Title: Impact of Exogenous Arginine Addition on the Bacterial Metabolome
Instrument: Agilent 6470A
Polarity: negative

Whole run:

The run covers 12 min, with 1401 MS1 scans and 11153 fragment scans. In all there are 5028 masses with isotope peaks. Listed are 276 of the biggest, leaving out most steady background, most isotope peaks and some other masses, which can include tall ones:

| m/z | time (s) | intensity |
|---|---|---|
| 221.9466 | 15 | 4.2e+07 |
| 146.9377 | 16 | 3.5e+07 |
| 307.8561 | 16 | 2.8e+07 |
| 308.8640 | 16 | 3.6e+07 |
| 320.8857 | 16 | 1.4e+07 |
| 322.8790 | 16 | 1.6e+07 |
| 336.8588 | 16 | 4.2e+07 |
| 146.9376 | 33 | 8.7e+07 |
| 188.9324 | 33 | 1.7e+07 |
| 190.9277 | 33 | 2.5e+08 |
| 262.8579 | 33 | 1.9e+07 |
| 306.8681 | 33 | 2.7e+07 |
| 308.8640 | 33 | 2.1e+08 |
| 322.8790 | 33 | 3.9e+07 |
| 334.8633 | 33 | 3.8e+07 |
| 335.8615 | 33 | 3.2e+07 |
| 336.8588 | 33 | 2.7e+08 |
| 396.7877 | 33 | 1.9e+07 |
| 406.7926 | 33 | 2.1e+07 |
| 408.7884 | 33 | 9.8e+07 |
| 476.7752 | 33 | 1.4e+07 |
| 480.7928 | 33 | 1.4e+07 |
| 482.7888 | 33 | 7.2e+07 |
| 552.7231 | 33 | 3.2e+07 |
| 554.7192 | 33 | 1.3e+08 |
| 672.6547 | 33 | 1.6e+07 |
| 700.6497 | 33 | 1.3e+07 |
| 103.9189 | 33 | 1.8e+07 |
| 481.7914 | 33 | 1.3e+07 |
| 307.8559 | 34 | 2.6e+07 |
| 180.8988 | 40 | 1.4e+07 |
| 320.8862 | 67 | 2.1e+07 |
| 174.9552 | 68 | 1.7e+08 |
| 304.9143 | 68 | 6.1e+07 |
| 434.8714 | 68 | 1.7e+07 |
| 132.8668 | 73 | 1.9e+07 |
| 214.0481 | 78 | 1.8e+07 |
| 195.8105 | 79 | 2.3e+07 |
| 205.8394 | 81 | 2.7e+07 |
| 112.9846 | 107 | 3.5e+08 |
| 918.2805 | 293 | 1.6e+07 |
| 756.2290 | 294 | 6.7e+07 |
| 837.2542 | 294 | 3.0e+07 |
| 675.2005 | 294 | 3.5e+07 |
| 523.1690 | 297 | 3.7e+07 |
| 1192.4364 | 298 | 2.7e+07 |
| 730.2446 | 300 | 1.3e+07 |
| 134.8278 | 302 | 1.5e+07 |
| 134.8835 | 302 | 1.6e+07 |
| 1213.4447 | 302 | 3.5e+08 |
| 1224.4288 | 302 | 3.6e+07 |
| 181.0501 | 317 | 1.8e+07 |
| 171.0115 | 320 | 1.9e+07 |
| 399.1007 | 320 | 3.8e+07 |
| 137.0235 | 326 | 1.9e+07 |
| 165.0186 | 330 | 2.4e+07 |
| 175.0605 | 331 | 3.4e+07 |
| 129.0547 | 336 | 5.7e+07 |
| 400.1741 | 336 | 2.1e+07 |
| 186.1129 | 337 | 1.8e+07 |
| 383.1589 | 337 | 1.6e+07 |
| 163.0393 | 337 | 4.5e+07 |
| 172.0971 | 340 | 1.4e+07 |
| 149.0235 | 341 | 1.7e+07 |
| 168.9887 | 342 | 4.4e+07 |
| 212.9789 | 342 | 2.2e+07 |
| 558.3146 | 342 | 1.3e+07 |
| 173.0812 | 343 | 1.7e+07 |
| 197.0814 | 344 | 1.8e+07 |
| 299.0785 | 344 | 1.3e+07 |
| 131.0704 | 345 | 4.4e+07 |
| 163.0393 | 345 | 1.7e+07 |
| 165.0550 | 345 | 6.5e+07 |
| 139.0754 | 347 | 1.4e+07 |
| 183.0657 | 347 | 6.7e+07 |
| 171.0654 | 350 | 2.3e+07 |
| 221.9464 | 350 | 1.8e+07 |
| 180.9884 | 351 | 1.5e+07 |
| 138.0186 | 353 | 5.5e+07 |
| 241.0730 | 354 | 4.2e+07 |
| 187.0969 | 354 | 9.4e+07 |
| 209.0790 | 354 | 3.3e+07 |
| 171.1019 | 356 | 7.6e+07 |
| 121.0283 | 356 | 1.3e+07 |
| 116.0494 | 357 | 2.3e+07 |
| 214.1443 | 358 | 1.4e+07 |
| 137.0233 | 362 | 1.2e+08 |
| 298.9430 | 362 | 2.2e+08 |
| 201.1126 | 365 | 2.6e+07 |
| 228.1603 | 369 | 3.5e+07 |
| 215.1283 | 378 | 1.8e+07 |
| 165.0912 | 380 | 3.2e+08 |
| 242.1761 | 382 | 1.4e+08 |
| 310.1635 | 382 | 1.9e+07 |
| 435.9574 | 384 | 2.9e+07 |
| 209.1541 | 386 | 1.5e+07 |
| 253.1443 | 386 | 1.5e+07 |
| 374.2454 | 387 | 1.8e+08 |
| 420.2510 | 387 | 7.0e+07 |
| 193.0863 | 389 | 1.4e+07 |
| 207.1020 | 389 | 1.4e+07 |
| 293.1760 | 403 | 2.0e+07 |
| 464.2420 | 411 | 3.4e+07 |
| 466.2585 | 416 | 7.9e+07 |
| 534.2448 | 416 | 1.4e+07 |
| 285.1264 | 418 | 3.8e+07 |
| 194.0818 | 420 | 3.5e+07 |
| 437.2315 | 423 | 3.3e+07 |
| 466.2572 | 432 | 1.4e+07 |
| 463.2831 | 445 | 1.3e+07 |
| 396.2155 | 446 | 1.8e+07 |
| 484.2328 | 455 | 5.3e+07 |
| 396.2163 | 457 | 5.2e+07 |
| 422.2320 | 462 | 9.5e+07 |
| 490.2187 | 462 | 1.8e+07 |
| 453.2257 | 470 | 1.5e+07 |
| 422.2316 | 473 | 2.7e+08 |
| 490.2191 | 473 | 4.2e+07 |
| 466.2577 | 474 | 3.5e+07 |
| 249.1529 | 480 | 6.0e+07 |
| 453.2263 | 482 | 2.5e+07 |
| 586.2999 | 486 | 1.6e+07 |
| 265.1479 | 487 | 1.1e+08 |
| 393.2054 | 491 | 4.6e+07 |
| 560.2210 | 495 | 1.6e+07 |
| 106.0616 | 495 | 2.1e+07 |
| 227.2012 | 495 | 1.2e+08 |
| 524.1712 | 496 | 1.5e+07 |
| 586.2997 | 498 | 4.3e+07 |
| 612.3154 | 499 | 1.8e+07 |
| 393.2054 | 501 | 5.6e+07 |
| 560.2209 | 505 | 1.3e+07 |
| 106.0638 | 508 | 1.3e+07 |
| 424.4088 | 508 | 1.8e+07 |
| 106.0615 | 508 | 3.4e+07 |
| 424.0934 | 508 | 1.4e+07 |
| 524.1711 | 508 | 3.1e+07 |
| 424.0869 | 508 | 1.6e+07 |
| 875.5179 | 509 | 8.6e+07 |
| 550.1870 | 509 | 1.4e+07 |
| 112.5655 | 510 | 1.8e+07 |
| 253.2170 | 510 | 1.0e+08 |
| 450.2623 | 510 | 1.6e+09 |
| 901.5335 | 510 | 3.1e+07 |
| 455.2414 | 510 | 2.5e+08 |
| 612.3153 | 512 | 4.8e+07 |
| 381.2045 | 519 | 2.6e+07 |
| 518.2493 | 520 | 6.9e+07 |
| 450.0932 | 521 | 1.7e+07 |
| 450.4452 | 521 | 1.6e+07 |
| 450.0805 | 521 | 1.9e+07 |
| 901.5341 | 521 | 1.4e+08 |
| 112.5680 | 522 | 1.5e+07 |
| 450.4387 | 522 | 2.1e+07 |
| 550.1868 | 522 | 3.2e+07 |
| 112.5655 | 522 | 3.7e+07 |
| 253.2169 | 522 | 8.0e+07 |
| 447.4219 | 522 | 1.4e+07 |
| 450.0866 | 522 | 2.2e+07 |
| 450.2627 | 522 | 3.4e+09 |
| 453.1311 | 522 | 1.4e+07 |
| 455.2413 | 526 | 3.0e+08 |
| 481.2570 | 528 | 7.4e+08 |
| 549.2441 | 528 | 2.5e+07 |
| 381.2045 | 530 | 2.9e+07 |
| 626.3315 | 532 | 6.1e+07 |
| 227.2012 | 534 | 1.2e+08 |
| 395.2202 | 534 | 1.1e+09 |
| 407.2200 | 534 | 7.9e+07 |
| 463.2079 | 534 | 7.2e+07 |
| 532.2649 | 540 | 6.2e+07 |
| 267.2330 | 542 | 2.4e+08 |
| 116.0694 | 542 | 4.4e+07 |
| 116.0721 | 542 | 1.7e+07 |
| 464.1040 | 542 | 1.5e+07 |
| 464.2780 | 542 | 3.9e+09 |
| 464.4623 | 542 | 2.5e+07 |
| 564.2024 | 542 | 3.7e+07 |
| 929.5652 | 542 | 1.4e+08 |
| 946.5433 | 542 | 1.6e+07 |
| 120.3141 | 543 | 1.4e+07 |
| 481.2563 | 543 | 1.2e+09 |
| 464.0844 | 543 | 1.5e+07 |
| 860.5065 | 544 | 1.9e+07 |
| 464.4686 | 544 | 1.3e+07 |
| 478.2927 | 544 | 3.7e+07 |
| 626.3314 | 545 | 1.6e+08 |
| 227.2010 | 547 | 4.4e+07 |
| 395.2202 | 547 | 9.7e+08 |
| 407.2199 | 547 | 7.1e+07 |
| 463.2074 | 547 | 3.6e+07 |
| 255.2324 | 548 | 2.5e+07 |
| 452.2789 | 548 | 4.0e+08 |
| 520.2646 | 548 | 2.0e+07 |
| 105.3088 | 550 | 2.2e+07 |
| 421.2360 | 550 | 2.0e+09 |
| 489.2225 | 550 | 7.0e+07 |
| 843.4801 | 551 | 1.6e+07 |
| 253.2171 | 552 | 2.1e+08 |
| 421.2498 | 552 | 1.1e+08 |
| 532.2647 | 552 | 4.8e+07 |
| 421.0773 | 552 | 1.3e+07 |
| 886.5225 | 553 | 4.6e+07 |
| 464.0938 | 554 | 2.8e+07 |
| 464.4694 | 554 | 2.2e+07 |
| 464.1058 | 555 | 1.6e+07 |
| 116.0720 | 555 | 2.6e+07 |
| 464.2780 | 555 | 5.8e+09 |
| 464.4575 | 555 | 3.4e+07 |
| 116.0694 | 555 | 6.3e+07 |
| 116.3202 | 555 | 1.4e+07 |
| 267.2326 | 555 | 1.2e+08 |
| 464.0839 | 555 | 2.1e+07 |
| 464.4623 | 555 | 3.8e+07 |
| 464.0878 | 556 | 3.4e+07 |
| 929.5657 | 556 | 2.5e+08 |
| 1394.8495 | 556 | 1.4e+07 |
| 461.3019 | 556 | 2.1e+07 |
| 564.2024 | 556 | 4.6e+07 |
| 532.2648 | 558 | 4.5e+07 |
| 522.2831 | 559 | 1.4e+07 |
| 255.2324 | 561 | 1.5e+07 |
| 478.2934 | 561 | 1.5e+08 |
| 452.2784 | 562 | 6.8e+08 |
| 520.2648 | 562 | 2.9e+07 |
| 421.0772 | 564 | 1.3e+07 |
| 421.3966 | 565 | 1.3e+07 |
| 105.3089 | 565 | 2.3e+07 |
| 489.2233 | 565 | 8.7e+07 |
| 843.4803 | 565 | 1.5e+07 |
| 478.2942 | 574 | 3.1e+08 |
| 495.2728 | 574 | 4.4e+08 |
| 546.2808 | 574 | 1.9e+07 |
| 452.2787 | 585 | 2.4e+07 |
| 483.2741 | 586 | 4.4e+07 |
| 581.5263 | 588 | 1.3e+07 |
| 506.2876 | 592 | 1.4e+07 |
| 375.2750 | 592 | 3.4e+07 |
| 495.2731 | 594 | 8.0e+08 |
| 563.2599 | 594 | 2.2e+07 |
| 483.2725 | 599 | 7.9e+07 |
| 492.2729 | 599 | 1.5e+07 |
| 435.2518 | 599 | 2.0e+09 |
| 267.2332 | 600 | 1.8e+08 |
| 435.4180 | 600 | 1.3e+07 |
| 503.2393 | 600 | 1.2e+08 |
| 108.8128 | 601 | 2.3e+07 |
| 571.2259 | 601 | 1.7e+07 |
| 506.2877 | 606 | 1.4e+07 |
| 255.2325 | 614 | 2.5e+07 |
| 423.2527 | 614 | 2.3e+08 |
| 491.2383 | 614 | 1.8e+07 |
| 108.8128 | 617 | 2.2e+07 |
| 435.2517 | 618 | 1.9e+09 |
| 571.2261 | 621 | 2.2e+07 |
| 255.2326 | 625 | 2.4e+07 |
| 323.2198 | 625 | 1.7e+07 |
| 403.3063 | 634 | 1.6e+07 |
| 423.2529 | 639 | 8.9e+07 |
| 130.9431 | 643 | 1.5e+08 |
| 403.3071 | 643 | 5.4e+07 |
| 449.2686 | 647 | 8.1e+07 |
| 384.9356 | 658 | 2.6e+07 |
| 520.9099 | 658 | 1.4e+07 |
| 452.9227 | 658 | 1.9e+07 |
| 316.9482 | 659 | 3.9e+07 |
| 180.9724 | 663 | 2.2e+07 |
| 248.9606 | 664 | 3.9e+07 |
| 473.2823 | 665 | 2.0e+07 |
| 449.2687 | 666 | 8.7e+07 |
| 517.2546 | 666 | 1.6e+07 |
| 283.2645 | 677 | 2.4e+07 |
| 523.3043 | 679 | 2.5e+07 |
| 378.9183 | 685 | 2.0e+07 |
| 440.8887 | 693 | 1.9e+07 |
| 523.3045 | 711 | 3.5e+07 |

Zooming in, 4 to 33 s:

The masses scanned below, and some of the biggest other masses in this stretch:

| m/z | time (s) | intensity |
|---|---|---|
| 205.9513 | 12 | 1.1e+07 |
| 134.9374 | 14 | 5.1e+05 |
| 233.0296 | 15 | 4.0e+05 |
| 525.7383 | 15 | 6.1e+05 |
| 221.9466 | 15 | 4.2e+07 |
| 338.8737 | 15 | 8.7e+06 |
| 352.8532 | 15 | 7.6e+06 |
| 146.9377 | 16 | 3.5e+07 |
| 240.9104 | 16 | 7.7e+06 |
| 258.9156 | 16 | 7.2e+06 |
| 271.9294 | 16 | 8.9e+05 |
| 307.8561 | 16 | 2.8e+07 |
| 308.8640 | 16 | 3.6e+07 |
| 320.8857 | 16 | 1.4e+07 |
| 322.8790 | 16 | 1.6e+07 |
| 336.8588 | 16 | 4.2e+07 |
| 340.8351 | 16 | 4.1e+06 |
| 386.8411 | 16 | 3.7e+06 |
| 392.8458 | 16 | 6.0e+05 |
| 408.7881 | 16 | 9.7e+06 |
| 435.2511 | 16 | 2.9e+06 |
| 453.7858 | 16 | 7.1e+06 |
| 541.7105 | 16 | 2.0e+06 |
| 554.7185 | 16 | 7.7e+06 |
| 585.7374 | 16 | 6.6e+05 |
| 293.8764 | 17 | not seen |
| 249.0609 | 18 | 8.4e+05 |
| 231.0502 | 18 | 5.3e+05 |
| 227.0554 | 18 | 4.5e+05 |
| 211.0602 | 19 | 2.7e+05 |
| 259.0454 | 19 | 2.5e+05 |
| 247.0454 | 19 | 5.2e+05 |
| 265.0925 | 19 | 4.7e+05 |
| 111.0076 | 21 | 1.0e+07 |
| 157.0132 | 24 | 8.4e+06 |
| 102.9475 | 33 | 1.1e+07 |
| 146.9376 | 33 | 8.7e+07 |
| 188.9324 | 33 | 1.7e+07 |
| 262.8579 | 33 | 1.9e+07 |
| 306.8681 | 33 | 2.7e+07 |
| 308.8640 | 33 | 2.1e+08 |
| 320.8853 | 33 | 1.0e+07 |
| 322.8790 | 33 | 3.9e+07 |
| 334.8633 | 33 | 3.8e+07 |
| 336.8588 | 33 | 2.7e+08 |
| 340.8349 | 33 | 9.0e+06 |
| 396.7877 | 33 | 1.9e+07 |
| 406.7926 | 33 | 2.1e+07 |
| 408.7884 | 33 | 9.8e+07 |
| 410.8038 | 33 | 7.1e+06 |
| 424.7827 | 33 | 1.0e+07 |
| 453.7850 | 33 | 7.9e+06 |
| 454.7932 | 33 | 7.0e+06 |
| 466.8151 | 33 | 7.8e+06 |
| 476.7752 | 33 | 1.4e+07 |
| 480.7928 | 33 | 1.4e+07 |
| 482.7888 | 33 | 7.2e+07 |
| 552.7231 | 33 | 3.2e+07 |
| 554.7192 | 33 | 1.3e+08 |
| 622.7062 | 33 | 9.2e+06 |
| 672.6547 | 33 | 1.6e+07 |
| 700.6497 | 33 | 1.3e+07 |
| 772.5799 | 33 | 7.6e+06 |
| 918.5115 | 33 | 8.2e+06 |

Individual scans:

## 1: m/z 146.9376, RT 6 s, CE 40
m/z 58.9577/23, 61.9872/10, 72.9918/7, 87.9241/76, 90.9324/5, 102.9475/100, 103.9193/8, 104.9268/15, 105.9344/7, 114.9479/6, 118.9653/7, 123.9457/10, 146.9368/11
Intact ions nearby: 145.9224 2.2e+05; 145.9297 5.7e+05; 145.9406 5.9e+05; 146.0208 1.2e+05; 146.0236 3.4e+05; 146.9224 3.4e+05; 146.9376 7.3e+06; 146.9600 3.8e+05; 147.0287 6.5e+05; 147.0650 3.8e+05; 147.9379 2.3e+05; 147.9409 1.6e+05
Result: Likely inorganic or metal-containing ion.

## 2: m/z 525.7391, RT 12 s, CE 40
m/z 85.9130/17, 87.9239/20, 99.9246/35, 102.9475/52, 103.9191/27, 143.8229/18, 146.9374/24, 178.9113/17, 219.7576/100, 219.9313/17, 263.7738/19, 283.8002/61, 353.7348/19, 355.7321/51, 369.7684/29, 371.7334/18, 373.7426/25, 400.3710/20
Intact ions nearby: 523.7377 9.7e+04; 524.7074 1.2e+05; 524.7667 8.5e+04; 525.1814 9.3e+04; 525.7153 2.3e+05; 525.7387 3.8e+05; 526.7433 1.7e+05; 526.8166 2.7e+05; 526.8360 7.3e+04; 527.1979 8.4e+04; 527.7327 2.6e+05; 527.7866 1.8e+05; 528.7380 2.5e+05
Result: Likely inorganic or metal-containing ion.

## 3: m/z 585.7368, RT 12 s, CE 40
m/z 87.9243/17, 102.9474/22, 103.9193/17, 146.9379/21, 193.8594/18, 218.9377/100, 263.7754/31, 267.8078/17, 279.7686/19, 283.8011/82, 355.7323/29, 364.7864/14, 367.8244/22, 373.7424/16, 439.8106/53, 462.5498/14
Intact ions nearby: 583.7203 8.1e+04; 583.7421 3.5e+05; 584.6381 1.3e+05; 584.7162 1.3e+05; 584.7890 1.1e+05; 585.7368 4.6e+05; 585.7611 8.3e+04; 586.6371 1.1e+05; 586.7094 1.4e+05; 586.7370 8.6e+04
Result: Likely inorganic or metal-containing ion.

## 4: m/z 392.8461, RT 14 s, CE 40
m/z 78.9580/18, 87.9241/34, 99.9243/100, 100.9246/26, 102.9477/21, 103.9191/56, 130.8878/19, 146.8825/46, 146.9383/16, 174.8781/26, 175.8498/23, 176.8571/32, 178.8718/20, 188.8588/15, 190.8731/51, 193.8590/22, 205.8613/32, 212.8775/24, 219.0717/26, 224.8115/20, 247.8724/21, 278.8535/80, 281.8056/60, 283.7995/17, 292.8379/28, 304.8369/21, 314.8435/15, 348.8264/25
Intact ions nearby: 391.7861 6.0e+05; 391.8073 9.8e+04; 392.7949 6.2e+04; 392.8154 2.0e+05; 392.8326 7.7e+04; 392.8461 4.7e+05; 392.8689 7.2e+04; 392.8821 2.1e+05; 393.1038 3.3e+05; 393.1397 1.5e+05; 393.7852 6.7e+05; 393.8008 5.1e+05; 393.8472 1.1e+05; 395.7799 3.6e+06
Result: Likely inorganic or metal-containing ion. The spectrum may be mixed.

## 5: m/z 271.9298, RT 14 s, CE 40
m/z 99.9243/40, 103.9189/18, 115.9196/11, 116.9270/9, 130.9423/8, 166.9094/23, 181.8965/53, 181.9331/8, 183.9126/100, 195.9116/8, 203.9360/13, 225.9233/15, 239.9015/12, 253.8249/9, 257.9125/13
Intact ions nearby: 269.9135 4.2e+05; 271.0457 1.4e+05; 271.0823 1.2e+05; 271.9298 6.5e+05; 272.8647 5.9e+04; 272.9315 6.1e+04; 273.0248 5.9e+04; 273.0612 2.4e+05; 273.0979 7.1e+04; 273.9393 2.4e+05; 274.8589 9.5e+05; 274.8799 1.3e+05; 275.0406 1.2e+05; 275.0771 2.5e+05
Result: Likely inorganic or metal-containing ion.

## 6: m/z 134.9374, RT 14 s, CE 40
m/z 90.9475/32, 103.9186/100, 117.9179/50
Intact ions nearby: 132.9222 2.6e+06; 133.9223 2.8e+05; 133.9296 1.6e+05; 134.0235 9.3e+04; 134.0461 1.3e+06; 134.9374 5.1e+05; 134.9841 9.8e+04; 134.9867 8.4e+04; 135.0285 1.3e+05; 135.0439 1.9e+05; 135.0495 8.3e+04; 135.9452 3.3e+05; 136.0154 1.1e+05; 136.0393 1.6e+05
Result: Likely inorganic or metal-containing ion. The spectrum may be mixed.

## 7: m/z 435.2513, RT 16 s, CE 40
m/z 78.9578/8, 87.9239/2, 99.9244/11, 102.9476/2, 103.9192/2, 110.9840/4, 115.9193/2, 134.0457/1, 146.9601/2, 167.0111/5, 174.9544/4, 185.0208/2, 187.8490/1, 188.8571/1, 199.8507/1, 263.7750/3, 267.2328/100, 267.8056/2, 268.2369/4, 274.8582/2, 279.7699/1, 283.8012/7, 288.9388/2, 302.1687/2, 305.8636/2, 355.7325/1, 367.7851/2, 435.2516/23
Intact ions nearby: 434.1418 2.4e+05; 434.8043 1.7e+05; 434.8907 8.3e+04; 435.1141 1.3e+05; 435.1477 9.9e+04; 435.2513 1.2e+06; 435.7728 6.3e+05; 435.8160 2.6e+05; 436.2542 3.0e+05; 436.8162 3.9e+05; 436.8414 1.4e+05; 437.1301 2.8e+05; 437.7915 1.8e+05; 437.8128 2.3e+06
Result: C21H40O7P-; most likely C21H41O7P as [M-H]-. No structure assigned. Class: Glycerophospholipids.
Chance of each structure for C21H41O7P [M-H]-:
- CCCCCCCC=CCCCCCCCC(=O)OCC(O)COP(=O)(O)OC (in silico), p=16%
- something else, p=84%
Assigned peaks:
- 78.9578 O3P-
- 110.9840 CH4O4P-
- 167.0111 C4H8O5P-
- 267.2328 C17H31O2- loss of C4H9O5P
- 435.2516 precursor

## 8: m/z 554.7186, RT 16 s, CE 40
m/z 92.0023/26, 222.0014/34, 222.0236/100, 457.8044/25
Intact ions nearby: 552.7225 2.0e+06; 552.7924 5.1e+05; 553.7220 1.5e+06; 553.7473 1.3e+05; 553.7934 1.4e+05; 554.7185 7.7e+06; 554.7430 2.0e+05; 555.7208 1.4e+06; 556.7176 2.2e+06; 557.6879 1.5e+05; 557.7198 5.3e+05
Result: Likely inorganic or metal-containing ion. A better scan would help confirm this.

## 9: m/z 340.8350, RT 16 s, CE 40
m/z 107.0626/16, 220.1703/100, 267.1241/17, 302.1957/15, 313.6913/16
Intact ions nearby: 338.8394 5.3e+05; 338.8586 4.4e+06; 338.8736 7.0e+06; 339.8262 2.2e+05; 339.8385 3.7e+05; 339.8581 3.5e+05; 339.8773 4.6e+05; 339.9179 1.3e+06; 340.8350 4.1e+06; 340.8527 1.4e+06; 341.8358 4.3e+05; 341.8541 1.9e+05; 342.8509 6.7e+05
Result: Likely inorganic or metal-containing ion. A better scan would help confirm this.

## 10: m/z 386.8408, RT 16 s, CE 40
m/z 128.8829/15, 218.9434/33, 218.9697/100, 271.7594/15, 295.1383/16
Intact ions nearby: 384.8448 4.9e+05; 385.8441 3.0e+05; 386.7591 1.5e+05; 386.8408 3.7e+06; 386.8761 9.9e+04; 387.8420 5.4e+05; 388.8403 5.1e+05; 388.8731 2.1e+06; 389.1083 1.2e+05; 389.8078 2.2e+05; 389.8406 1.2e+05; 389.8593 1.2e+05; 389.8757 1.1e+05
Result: Likely inorganic or metal-containing ion.

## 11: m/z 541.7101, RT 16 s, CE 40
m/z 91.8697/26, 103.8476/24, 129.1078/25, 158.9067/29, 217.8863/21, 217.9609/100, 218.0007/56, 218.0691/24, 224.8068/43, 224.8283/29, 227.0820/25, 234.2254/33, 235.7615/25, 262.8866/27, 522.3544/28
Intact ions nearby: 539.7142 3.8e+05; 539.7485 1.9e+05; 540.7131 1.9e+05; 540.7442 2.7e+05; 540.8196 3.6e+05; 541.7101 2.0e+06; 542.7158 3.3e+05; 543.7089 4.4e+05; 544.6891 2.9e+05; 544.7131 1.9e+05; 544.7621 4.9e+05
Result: Likely inorganic or metal-containing ion.

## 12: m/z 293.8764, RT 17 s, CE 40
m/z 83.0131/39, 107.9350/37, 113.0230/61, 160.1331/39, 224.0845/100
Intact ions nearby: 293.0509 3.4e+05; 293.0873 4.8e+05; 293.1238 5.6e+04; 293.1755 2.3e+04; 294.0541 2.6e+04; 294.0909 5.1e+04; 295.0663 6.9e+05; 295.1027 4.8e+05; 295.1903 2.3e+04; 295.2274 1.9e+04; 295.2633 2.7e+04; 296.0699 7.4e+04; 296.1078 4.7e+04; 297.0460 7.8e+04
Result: Likely inorganic or metal-containing ion. A better scan would help confirm this.

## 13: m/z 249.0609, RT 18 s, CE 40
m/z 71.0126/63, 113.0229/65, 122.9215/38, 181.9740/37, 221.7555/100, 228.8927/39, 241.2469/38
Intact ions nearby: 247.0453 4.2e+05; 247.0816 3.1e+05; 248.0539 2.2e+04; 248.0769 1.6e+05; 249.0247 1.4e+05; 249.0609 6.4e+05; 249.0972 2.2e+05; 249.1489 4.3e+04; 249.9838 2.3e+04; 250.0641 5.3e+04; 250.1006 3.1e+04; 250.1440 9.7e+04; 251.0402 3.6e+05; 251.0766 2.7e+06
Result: Tentative composition C9H13O8-. A better scan would help confirm this. Some main peaks are unassigned, so the spectrum may be mixed.

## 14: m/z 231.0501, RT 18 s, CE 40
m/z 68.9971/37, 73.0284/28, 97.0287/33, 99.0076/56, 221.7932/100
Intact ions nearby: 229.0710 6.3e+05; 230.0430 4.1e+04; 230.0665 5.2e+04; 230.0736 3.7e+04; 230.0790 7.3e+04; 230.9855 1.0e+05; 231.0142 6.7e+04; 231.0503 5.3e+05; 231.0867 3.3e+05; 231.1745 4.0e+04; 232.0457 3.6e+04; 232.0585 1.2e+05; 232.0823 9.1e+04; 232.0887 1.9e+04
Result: Tentative composition C9H11O7-. A better scan would help confirm this. The spectrum may be mixed.
Assigned peaks:
- 68.9971 C3HO2- loss of C6H10O5
- 73.0284 C3H5O2- loss of C6H6O5
- 97.0287 C5H5O2- loss of C4H6O5
- 99.0076 C4H3O3- loss of C5H8O4

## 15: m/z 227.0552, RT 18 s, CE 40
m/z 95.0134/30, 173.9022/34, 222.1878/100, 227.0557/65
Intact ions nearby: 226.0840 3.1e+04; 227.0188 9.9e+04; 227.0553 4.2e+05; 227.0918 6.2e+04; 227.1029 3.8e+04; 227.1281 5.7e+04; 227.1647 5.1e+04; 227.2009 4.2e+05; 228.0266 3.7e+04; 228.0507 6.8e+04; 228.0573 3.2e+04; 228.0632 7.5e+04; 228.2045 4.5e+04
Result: Tentative composition C10H11O6-. A better scan would help confirm this. The spectrum may be mixed.

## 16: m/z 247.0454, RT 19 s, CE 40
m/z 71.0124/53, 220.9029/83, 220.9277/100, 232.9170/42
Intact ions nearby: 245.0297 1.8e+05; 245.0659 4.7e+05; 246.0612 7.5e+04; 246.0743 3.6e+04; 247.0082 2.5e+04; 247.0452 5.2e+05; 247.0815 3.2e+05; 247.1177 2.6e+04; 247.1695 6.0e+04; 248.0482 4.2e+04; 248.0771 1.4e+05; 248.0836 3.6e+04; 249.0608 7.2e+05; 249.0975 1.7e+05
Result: Likely inorganic or metal-containing ion.

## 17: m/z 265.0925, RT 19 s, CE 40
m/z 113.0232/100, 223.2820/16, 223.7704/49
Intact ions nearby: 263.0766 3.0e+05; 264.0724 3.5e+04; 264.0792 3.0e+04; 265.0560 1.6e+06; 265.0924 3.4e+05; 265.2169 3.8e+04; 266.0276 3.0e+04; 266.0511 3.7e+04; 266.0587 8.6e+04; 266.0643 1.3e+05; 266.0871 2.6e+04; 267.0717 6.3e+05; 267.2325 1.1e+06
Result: Tentative composition C10H17O8-. The spectrum may be mixed.
Assigned peaks:
- 113.0232 C5H5O3- loss of C5H12O5

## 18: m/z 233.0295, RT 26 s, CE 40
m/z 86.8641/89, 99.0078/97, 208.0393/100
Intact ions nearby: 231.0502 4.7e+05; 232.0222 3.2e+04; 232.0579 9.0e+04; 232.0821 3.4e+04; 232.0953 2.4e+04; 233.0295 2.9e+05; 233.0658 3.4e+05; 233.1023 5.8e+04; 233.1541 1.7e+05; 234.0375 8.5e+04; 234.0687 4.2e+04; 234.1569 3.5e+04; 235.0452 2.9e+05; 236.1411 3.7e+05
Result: Tentative composition C8H9O8-. Another ion of the same compound would help confirm this. The spectrum may be mixed.

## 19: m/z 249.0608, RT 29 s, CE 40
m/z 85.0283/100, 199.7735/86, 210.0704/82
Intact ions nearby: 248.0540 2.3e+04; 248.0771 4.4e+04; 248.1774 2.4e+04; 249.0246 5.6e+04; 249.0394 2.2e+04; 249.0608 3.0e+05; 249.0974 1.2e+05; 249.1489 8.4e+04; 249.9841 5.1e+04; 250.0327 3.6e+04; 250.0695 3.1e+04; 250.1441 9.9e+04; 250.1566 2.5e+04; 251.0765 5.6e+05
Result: Tentative composition C9H13O8-. A better scan would help confirm this.

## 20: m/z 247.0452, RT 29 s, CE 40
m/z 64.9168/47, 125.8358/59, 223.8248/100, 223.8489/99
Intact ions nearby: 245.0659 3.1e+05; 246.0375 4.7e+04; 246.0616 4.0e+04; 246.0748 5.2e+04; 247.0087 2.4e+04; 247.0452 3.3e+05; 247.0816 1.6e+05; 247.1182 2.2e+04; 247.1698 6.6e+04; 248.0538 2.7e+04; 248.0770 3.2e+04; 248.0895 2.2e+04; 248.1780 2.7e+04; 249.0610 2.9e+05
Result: Likely inorganic or metal-containing ion.

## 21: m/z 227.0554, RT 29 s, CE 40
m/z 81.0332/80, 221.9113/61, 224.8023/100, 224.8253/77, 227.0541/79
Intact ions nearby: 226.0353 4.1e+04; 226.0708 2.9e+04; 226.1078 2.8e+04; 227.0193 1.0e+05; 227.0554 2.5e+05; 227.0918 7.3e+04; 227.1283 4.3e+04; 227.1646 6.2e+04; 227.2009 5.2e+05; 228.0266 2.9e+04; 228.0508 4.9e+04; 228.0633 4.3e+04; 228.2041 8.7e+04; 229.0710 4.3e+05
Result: Tentative composition C10H11O6-. A better scan would help confirm this. The spectrum may be mixed.

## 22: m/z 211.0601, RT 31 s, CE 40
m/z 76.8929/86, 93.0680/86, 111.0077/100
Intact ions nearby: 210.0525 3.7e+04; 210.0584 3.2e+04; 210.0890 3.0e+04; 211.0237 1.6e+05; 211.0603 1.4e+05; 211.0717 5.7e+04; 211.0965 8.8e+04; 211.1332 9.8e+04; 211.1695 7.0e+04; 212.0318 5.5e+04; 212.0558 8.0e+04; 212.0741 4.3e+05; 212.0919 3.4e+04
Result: Tentative composition C10H11O5-. A better scan would help confirm this. The spectrum may be mixed.

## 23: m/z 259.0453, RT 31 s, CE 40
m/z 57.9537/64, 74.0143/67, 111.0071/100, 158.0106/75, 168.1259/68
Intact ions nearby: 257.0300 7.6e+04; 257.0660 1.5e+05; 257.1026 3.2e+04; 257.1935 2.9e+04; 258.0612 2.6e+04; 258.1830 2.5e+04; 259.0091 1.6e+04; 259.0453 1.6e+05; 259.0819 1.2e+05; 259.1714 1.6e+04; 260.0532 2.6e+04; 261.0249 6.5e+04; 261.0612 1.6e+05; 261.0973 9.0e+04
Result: Tentative composition C10H11O8-. Another ion of the same compound would help confirm this. Some main peaks are unassigned, so the spectrum may be mixed.

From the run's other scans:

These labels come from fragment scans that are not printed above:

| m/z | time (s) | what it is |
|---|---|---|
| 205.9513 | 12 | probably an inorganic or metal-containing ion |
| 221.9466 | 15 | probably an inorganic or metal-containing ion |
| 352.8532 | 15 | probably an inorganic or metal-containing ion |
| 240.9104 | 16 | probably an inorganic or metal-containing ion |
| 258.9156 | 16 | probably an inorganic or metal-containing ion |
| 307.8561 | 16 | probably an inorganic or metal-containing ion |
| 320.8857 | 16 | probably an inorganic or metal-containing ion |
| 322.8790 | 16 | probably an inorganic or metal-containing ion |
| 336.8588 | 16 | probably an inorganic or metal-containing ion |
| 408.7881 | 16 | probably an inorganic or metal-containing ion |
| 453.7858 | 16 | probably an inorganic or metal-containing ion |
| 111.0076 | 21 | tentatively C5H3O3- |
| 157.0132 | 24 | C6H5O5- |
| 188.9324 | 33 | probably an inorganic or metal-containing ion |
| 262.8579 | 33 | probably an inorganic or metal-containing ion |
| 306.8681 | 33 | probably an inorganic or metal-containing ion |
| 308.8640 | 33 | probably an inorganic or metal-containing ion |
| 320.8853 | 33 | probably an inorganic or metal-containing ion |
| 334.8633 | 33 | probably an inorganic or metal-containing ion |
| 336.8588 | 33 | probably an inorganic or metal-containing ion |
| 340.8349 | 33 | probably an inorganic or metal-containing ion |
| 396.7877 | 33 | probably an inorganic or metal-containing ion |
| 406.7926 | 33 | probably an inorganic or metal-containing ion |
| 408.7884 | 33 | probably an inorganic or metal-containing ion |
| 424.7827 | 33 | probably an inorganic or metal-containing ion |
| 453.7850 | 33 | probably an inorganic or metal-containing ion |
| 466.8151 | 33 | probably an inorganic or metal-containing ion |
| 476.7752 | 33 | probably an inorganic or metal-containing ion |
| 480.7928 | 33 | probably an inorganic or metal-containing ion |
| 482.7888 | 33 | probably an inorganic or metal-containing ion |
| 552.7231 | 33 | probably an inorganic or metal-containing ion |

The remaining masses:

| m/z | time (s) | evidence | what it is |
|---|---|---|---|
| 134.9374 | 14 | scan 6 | probably an inorganic or metal-containing ion |
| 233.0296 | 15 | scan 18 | tentatively C8H9O8- (the spectrum may be mixed) |
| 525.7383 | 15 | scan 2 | probably an inorganic or metal-containing ion |
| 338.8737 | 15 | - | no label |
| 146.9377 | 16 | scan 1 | probably an inorganic or metal-containing ion |
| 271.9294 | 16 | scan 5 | probably an inorganic or metal-containing ion |
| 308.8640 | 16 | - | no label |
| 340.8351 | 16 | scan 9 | probably an inorganic or metal-containing ion |
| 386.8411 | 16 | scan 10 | probably an inorganic or metal-containing ion |
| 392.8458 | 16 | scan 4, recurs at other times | probably an inorganic or metal-containing ion (perhaps background, or a peak's tail) |
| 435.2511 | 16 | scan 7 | probably C21H41O7P [M-H]- |
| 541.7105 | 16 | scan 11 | probably an inorganic or metal-containing ion |
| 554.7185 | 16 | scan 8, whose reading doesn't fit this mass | no label |
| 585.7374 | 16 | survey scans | probably an isotope peak of 583.7424 |
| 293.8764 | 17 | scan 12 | probably an inorganic or metal-containing ion (not in the survey scan, so doubtful) |
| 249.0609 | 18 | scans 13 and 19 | tentatively C9H13O8- (the spectrum may be mixed) |
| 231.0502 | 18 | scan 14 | tentatively C9H11O7- (the spectrum may be mixed) |
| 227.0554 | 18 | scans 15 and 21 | tentatively C10H11O6- (the spectrum may be mixed) |
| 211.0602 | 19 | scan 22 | tentatively C10H11O5- (the spectrum may be mixed) |
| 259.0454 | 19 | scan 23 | tentatively C10H11O8- (the spectrum may be mixed) |
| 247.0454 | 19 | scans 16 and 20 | probably an inorganic or metal-containing ion |
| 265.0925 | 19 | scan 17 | tentatively C10H17O8- (the spectrum may be mixed) |
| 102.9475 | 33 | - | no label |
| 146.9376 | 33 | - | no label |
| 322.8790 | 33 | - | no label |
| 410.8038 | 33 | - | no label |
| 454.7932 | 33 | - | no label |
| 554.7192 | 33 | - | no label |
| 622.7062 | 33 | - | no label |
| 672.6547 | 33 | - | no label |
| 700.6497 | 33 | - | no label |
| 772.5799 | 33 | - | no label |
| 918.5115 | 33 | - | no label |